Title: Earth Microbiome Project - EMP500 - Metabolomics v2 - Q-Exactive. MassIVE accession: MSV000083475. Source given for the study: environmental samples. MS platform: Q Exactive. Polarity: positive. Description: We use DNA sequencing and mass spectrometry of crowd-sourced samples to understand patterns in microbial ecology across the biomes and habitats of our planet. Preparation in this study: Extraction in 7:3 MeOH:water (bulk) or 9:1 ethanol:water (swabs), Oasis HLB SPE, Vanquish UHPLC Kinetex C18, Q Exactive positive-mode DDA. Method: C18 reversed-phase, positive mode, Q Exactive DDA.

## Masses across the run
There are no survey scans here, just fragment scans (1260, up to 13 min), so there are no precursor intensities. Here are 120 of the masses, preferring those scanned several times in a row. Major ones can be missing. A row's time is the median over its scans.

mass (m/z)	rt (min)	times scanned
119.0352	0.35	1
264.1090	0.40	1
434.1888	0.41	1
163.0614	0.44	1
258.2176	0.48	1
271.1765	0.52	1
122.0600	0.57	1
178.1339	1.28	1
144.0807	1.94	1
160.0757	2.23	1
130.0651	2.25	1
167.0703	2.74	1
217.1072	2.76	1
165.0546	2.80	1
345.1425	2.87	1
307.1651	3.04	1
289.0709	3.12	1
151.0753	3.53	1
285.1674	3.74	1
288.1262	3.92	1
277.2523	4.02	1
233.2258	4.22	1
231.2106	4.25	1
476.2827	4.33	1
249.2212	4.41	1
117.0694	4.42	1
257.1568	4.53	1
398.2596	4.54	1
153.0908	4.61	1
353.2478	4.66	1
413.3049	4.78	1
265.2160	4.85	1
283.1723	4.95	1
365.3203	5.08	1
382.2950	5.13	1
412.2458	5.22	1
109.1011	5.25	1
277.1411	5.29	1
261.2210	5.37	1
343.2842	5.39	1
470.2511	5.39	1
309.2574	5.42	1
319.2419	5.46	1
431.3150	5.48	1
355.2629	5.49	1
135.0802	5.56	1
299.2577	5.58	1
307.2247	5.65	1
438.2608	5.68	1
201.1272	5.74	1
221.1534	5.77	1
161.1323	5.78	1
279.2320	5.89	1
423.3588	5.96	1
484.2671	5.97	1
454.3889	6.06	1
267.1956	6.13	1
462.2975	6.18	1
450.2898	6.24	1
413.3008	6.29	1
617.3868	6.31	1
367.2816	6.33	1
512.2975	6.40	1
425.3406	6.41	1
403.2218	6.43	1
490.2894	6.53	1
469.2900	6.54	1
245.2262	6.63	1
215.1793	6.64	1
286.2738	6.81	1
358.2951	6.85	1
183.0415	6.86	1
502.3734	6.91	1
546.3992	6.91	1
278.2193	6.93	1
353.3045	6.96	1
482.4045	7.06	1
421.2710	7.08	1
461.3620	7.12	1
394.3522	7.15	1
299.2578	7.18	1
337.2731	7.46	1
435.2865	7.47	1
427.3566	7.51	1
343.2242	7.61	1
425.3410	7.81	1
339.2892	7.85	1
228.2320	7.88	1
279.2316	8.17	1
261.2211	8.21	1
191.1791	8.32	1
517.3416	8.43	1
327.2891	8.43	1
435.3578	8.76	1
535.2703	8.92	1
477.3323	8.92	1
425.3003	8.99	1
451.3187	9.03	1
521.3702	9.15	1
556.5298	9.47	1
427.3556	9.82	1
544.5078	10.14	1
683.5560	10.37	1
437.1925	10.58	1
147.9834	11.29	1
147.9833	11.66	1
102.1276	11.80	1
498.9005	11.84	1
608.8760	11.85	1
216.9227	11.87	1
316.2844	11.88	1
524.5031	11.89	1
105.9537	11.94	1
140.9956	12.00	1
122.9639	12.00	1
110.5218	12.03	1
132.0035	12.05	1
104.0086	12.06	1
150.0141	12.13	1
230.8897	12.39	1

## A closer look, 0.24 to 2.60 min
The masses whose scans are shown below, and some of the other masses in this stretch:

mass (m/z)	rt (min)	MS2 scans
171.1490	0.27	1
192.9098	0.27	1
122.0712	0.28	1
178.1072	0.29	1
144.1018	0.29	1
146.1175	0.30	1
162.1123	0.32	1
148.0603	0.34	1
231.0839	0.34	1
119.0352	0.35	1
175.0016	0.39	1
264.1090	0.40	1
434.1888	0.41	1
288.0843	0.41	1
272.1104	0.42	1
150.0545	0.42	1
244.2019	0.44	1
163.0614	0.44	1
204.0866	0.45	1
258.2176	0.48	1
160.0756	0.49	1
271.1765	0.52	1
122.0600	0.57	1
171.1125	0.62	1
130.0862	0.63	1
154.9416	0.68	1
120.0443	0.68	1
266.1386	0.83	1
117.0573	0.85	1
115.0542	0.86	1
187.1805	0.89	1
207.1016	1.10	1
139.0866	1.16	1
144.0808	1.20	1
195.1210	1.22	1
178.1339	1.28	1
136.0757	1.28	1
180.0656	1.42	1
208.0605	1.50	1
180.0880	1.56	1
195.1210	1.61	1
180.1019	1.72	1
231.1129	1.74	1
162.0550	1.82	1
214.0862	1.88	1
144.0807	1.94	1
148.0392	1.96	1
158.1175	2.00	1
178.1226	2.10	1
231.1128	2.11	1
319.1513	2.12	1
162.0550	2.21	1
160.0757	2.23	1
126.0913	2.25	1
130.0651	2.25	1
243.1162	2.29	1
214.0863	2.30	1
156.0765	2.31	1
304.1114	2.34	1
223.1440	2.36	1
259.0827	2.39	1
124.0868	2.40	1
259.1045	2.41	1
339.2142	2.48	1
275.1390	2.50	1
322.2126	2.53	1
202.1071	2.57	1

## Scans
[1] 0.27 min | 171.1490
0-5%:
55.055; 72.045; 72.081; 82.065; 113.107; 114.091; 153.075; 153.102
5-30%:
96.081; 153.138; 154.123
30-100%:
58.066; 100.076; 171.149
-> The ion is C9H19N2O+. Confidence 0.99.
Annotated peaks: 171.149 = precursor | 154.123 = C9H16NO+ (loss of NH3) | 153.138 = C9H17N2+ (loss of H2O) | 113.107 = C6H13N2+ (loss of C3H6O) | 100.076 = C5H10NO+ (loss of C4H9N) | 96.081 = C6H10N+ (loss of C3H9NO) | 58.066 = C3H8N+ (loss of C6H11NO)

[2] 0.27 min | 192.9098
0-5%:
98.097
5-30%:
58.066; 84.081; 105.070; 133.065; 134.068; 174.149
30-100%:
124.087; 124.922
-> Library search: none. Formula: undetermined.

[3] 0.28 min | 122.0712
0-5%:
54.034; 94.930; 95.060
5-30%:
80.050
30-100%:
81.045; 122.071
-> The ion is C6H8N3+. Confidence 1.00.
Annotated peaks: 122.071 = precursor | 81.045 = C4H5N2+ (loss of C2H3N) | 80.050 = C5H6N+ (loss of CH2N2) | 54.034 = C3H4N+ (loss of C3H4N2)

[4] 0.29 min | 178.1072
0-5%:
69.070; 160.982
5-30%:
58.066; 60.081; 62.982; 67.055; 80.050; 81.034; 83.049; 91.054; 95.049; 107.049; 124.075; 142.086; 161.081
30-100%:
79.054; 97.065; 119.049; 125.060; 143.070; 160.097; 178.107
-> Ion C7H16NO4+, likely [M+H]+ of C7H15NO4; structure open. Confidence 0.75.
Annotated peaks: 178.107 = precursor | 161.081 = C7H13O4+ (loss of NH3) | 160.097 = C7H14NO3+ (loss of H2O) | 143.070 = C7H11O3+ (loss of H2O + NH3) | 142.086 = C7H12NO2+ (loss of 2 H2O) | 125.060 = C7H9O2+ (loss of 2 H2O + NH3) | 124.075 = C7H10NO+ (loss of 3 H2O) | 107.049 = C7H7O+ | 97.065 = C6H9O+ | 95.049 = C6H7O+ | 83.049 = C5H7O+ | 81.034 = C5H5O+ | 80.050 = C5H6N+ | 79.054 = C6H7+ | 69.070 = C5H9+ (loss of C2H7NO4) | 67.055 = C5H7+ | 60.081 = C3H10N+ (loss of C4H6O4) | 58.066 = C3H8N+ (loss of C4H8O4)
Possible structures for C7H15NO4 [M+H]+ (probability): 0.16 Validamine, NC1CC(CO)C(O)C(O)C1O | 0.84 none of these

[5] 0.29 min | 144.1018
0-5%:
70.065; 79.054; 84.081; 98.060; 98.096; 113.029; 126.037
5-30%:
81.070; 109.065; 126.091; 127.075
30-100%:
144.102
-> The ion is C7H14NO2+. Confidence 0.97.
Annotated peaks: 144.102 = precursor | 127.075 = C7H11O2+ (loss of NH3) | 126.091 = C7H12NO+ (loss of H2O) | 109.065 = C7H9O+ (loss of H2O + NH3) | 98.096 = C6H12N+ (loss of CH2O2) | 98.060 = C5H8NO+ (loss of C2H6O) | 84.081 = C5H10N+ (loss of C2H4O2) | 81.070 = C6H9+ (loss of CH5NO2) | 79.054 = C6H7+ | 70.065 = C4H8N+ (loss of C3H6O2)

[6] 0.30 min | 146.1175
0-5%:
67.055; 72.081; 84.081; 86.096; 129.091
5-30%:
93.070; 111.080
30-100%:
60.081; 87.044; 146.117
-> The ion is C7H16NO2+. Confidence 1.00.
Annotated peaks: 146.117 = precursor | 129.091 = C7H13O2+ (loss of NH3) | 111.080 = C7H11O+ (loss of H2O + NH3) | 93.070 = C7H9+ (loss of 2 H2O + NH3) | 87.044 = C4H7O2+ (loss of C3H9N) | 67.055 = C5H7+

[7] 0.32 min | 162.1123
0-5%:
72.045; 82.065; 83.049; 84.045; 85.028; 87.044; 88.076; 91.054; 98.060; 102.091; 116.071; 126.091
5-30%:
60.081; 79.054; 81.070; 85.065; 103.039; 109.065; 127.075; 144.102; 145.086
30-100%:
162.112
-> The ion is C7H16NO3+. Confidence 0.99.
Annotated peaks: 162.112 = precursor | 145.086 = C7H13O3+ (loss of NH3) | 144.102 = C7H14NO2+ (loss of H2O) | 127.075 = C7H11O2+ (loss of H2O + NH3) | 126.091 = C7H12NO+ (loss of 2 H2O) | 116.071 = C5H10NO2+ (loss of C2H6O) | 109.065 = C7H9O+ (loss of 2 H2O + NH3) | 103.039 = C4H7O3+ (loss of C3H9N) | 102.091 = C5H12NO+ (loss of C2H4O2) | 98.060 = C5H8NO+ | 91.054 = C7H7+ | 88.076 = C4H10NO+ (loss of C3H6O2) | 87.044 = C4H7O2+ (loss of C3H9NO) | 85.065 = C5H9O+ (loss of C2H7NO2) | 85.028 = C4H5O2+ | 84.045 = C4H6NO+ | 83.049 = C5H7O+ | 82.065 = C5H8N+ | 81.070 = C6H9+ | 79.054 = C6H7+ | 72.045 = C3H6NO+ (loss of C4H10O2) | 60.081 = C3H10N+ (loss of C4H6O3)

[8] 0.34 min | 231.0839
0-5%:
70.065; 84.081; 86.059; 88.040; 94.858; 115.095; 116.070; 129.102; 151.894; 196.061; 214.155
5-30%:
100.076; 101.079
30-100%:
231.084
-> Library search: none. Formula: undetermined. Small ions: 100.076 C5H10NO+, 86.059 C4H8NO+, 84.081 C5H10N+, 70.065 C4H8N+.

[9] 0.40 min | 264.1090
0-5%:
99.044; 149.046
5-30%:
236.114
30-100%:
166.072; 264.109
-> Ion C11H14N5O3+, likely [M+H]+ of C11H13N5O3; structure open. Confidence 0.87.
Annotated peaks: 264.109 = precursor | 236.114 = C10H14N5O2+ (loss of CO) | 166.072 = C6H8N5O+ (loss of C5H6O2) | 99.044 = C5H7O2+ (loss of C6H7N5O)

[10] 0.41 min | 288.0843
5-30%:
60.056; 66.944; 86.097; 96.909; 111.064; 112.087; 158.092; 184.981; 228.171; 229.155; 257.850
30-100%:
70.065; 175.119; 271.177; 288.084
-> Best ion formula, uncertain: C10H19KNO6+. Another ion of the same compound would help confirm this.

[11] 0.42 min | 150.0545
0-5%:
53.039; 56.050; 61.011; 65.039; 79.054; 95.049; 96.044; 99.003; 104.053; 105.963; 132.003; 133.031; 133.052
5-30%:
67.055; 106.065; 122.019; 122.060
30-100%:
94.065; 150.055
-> The ion is C8H8NO2+. Confidence 1.00. Likely class: Pyridines and derivatives.
Annotated peaks: 150.055 = precursor | 122.060 = C7H8NO+ (loss of CO) | 106.065 = C7H8N+ (loss of CO2) | 94.065 = C6H8N+ (loss of C2O2) | 67.055 = C5H7+ (loss of C3HNO2)

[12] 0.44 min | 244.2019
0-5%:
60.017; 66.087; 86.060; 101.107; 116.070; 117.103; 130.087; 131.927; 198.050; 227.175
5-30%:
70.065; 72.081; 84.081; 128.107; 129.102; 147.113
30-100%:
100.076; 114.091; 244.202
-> The ion is C12H26N3O2+. Confidence 0.95.
Annotated peaks: 244.202 = precursor | 227.175 = C12H23N2O2+ (loss of NH3) | 147.113 = C6H15N2O2+ (loss of C6H11N) | 130.087 = C6H12NO2+ (loss of C6H14N2) | 129.102 = C6H13N2O+ (loss of C6H13NO) | 128.107 = C7H14NO+ (loss of C5H12N2O) | 117.103 = C5H13N2O+ (loss of C7H13NO) | 116.070 = C5H10NO2+ (loss of C7H16N2) | 114.091 = C6H12NO+ (loss of C6H14N2O) | 101.107 = C5H13N2+ (loss of C7H13NO2) | 100.076 = C5H10NO+ (loss of C7H16N2O) | 86.060 = C4H8NO+ (loss of C8H18N2O) | 84.081 = C5H10N+ (loss of C7H16N2O2) | 72.081 = C4H10N+ (loss of C8H16N2O2) | 70.065 = C4H8N+ (loss of C8H18N2O2)

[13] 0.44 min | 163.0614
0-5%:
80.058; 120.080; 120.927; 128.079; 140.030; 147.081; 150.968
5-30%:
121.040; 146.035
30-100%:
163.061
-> Ion C7H7N4O+, likely [M+H]+ of C7H6N4O; structure open. Confidence 0.90.
Annotated peaks: 163.061 = precursor | 146.035 = C7H4N3O+ (loss of NH3) | 121.040 = C6H5N2O+ (loss of CH2N2)

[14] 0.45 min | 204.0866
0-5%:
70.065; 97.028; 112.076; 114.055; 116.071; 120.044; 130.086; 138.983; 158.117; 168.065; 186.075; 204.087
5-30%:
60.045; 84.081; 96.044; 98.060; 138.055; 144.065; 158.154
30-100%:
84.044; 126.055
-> Level 2: N-acetylglucosamine | C8H15NO6 | [M+H-H2O]+ | CC(=O)NC1C(O)OC(CO)C(O)C1O The isomer N-Acetyl-D-Mannosamine (CC(=O)NC(C=O)C(O)C(O)C(O)CO) fits about as well. Compound class: Organooxygen compounds.
Annotated peaks: 204.087 = precursor | 186.075 = C8H12NO4+ (loss of H2O) | 168.065 = C8H10NO3+ (loss of 2 H2O) | 144.065 = C6H10NO3+ (loss of C2H4O2) | 138.055 = C7H8NO2+ | 126.055 = C6H8NO2+ (loss of C2H6O3) | 98.060 = C5H8NO+ (loss of C3H6O4) | 97.028 = C5H5O2+ (loss of C3H9NO3) | 96.044 = C5H6NO+ (loss of C3H8O4) | 84.081 = C5H10N+ (loss of C3H4O5) | 84.044 = C4H6NO+ (loss of C4H8O4) | 60.045 = C2H6NO+ (loss of C6H8O4)

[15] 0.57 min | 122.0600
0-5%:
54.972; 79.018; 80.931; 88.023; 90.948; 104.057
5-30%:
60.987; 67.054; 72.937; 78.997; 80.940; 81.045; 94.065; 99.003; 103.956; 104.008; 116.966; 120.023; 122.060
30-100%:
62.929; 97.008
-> The ion is C7H8NO+. May be an in-source fragment.

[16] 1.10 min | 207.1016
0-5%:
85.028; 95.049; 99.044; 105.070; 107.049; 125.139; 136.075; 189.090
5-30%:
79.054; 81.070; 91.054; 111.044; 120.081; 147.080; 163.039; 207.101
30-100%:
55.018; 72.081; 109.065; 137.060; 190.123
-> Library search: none. Formula: undetermined. Small ions: 137.060 C8H9O2+, 111.044 C6H7O2+, 109.065 C7H9O+, 91.054 C7H7+, 81.070 C6H9+, 79.054 C6H7+, 72.081 C4H10N+, 55.018 C3H3O+.

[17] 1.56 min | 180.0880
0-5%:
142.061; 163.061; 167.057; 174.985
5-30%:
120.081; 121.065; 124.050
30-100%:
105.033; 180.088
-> Best ion formula, uncertain: C7H10N5O+. This spectrum alone may not be enough to confirm it.

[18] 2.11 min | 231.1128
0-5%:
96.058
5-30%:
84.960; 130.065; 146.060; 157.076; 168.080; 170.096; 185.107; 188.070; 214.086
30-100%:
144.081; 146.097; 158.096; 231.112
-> Ion C13H15N2O2+, likely [M+H]+ of C13H14N2O2; structure open. Confidence 0.91.
Annotated peaks: 231.112 = precursor | 214.086 = C13H12NO2+ (loss of NH3) | 188.070 = C11H10NO2+ (loss of C2H5N) | 185.107 = C12H13N2+ (loss of CH2O2) | 170.096 = C12H12N+ (loss of CH3NO2) | 168.080 = C12H10N+ (loss of CH5NO2) | 158.096 = C11H12N+ (loss of C2H3NO2) | 157.076 = C10H9N2+ (loss of C3H6O2) | 146.097 = C10H12N+ (loss of C3H3NO2) | 146.060 = C9H8NO+ (loss of C4H7NO) | 144.081 = C10H10N+ (loss of C3H5NO2) | 130.065 = C9H8N+ (loss of C4H7NO2)

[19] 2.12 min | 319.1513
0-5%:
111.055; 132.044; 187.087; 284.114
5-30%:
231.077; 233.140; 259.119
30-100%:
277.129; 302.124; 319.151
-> Best ion formula, uncertain: C14H19N6O3+. Confidence 0.77.
Annotated peaks: 319.151 = precursor | 302.124 = C14H16N5O3+ (loss of NH3) | 284.114 = C14H14N5O2+ (loss of H2O + NH3) | 277.129 = C13H17N4O3+ (loss of CH2N2) | 259.119 = C13H15N4O2+ (loss of CH4N2O) | 233.140 = C12H17N4O+ (loss of C2H2N2O2) | 231.077 = C12H11N2O3+ (loss of C2H8N4)

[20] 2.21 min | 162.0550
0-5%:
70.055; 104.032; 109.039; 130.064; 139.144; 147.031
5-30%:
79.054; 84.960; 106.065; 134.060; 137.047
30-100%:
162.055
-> The ion is C9H8NO2+. Confidence 1.00.
Annotated peaks: 162.055 = precursor | 147.031 = C8H5NO2+• | 137.047 = C7H7NO2+• | 134.060 = C8H8NO+ (loss of CO) | 106.065 = C7H8N+ (loss of C2O2) | 79.054 = C6H7+ (loss of C3HNO2)

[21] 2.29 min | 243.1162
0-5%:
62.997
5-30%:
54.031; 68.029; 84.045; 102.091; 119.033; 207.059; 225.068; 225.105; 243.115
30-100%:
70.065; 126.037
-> Best ion formula, uncertain: C11H19N2O2S+. Another ion of the same compound would help confirm this. Confidence 0.81.
Annotated peaks: 243.115 = precursor | 225.105 = C11H17N2OS+ (loss of H2O) | 126.037 = C6H8NS+ (loss of C5H11NO2) | 102.091 = C5H12NO+ (loss of C6H7NOS) | 84.045 = C4H6NO+ (loss of C7H13NOS) | 70.065 = C4H8N+ (loss of C7H11NO2S)

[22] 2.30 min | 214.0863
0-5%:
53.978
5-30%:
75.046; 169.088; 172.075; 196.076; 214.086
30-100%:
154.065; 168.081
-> Ion C13H12NO2+, likely [M+H]+ of C13H11NO2; structure open. Confidence 0.72.
Annotated peaks: 214.086 = precursor | 196.076 = C13H10NO+ (loss of H2O) | 172.075 = C11H10NO+ (loss of C2H2O) | 168.081 = C12H10N+ (loss of CH2O2) | 154.065 = C11H8N+ (loss of C2H4O2)

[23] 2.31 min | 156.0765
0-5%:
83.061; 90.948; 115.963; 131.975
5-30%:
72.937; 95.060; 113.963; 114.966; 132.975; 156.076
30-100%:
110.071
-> Best structure, with high confidence: histidine, NC(Cc1c[nH]cn1)C(=O)O (C6H9N3O2, [M+H]+). Confidence 0.91. Likely class: Carboxylic acids and derivatives.
Annotated peaks: 156.076 = precursor | 110.071 = C5H8N3+ histidine immonium | 95.060 = C5H7N2+ (loss of CH3NO2)
Possible structures for C6H9N3O2 [M+H]+ (probability): 0.91 histidine, NC(Cc1c[nH]cn1)C(=O)O | 0.09 none of these

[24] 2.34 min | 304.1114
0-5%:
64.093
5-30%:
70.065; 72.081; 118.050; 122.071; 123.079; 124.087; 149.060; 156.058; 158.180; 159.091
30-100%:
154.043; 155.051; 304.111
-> Best formula C15H17N3O2S as [M+H]+; not identified further.
Annotated peaks: 304.111 = precursor | 159.091 = C10H11N2+ (loss of C5H7NO2S) | 156.058 = C6H10N3S+ (loss of C9H8O2) | 155.051 = C6H9N3S+• | 154.043 = C6H8N3S+ (loss of C9H10O2) | 149.060 = C9H9O2+ (loss of C6H9N3S) | 124.087 = C6H10N3+ (loss of C9H8O2S) | 122.071 = C6H8N3+ (loss of C9H10O2S) | 72.081 = C4H10N+ | 70.065 = C4H8N+

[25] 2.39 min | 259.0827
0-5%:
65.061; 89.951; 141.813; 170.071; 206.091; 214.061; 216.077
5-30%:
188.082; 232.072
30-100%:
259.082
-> Ion C12H11N4O3+, likely [M+H]+ of C12H10N4O3; structure open. Confidence 0.98. Likely class: Pteridines and derivatives.
Annotated peaks: 259.082 = precursor | 232.072 = C11H10N3O3+ (loss of HCN) | 216.077 = C11H10N3O2+ (loss of HNCO) | 214.061 = C11H8N3O2+ (loss of CH3NO) | 188.082 = C10H10N3O+ (loss of C2HNO2) | 170.071 = C10H8N3+ (loss of C2H3NO3)
Possible structures for C12H10N4O3 [M+H]+ (probability): 0.10 8-methoxy-7-methyl-1H-benzo[g]pteridine-2,4-dione, COc1cc2nc3[nH]c(=O)[nH]c(=O)c3nc2cc1C | 0.07 11-hydroxylumichrome, Cc1cc2nc3[nH]c(=O)[nH]c(=O)c3nc2cc1CO | 0.83 none of these

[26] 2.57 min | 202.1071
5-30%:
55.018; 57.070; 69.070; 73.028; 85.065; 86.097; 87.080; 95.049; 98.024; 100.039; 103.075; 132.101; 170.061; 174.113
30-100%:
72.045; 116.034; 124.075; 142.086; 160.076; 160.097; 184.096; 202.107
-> [M+H-H2O]+ of C9H17NO5, probably pantothenic acid, CC(C)(CO)C(O)C(=O)NCCC(=O)O. Confidence 0.76. Likely class: Organooxygen compounds.
Annotated peaks: 202.107 = precursor | 184.096 = C9H14NO3+ (loss of H2O) | 174.113 = C8H16NO3+ (loss of CO) | 160.097 = C7H14NO3+ (loss of C2H2O) | 142.086 = C7H12NO2+ (loss of C2H4O2) | 132.101 = C6H14NO2+ (loss of C3H2O2) | 124.075 = C7H10NO+ (loss of C2H6O3) | 116.034 = C4H6NO3+ (*C(=O)NCCC(=O)O) | 103.075 = C5H11O2+ (*C(O)C(C)(C)CO) | 100.039 = C4H6NO2+ (loss of C5H10O2) | 98.024 = C4H4NO2+ (loss of C5H12O2) | 95.049 = C6H7O+ (loss of C3H9NO3) | 87.080 = C5H11O+ (loss of C4H5NO3) | 86.097 = C5H12N+ (loss of C4H4O4) | 85.065 = C5H9O+ (loss of C4H7NO3) | 73.028 = C3H5O2+ (loss of C6H11NO2) | 72.045 = C3H6NO+ (loss of C6H10O3) | 69.070 = C5H9+ (loss of C4H7NO4) | 57.070 = C4H9+ (loss of C5H7NO4) | 55.018 = C3H3O+ (loss of C6H13NO3)
Possible structures for C9H17NO5 [M+H-H2O]+ (probability): 0.76 pantothenic acid, CC(C)(CO)C(O)C(=O)NCCC(=O)O | 0.24 none of these

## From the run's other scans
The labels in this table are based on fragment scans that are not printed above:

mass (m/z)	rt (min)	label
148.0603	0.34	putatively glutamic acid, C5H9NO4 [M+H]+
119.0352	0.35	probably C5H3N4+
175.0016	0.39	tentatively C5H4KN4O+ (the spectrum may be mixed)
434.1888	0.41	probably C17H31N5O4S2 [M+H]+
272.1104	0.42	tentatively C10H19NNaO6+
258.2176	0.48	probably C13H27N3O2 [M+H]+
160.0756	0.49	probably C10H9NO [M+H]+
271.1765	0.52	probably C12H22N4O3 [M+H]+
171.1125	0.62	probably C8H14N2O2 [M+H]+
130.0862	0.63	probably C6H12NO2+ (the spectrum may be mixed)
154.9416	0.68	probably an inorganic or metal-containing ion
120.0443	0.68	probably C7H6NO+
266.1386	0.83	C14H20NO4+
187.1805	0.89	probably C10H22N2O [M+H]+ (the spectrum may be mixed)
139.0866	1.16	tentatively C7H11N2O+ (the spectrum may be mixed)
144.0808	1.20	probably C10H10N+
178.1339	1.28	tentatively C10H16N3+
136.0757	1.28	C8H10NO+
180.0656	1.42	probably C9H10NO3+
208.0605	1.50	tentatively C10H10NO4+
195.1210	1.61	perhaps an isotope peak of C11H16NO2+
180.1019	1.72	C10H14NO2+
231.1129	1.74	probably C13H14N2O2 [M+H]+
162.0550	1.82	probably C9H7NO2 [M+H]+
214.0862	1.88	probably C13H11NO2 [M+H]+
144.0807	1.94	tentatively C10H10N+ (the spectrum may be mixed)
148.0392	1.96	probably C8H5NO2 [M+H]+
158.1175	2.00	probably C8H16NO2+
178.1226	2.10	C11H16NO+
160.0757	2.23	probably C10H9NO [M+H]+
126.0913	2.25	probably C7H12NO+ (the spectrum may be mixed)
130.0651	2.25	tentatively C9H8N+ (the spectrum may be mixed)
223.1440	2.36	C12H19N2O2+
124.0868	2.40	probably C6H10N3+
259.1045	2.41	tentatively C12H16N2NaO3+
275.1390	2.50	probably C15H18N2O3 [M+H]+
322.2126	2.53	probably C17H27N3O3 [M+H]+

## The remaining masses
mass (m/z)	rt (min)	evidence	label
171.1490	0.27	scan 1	C9H19N2O+
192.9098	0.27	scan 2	unassigned
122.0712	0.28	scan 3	C6H8N3+
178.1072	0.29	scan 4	probably C7H15NO4 [M+H]+
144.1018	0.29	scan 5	C7H14NO2+
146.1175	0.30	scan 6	C7H16NO2+
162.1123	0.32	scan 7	C7H16NO3+
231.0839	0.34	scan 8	unassigned
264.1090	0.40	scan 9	probably C11H13N5O3 [M+H]+
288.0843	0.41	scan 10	tentatively C10H19KNO6+
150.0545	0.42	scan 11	C8H8NO2+
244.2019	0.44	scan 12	C12H26N3O2+
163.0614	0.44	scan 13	probably C7H6N4O [M+H]+
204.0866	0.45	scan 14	putatively N-acetylglucosamine or an isomer, C8H15NO6 [M+H-H2O]+
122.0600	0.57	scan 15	probably C7H8NO+
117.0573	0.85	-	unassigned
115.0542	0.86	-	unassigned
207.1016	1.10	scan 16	unassigned
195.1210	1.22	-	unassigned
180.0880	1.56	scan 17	tentatively C7H10N5O+
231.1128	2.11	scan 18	probably C13H14N2O2 [M+H]+
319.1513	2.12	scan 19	tentatively C14H19N6O3+
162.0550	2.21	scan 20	C9H8NO2+
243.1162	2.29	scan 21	tentatively C11H19N2O2S+
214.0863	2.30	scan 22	probably C13H11NO2 [M+H]+
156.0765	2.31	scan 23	histidine, C6H9N3O2 [M+H]+
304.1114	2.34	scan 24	probably C15H17N3O2S [M+H]+
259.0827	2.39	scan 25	probably C12H10N4O3 [M+H]+
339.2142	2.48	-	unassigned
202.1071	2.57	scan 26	likely pantothenic acid, C9H17NO5 [M+H-H2O]+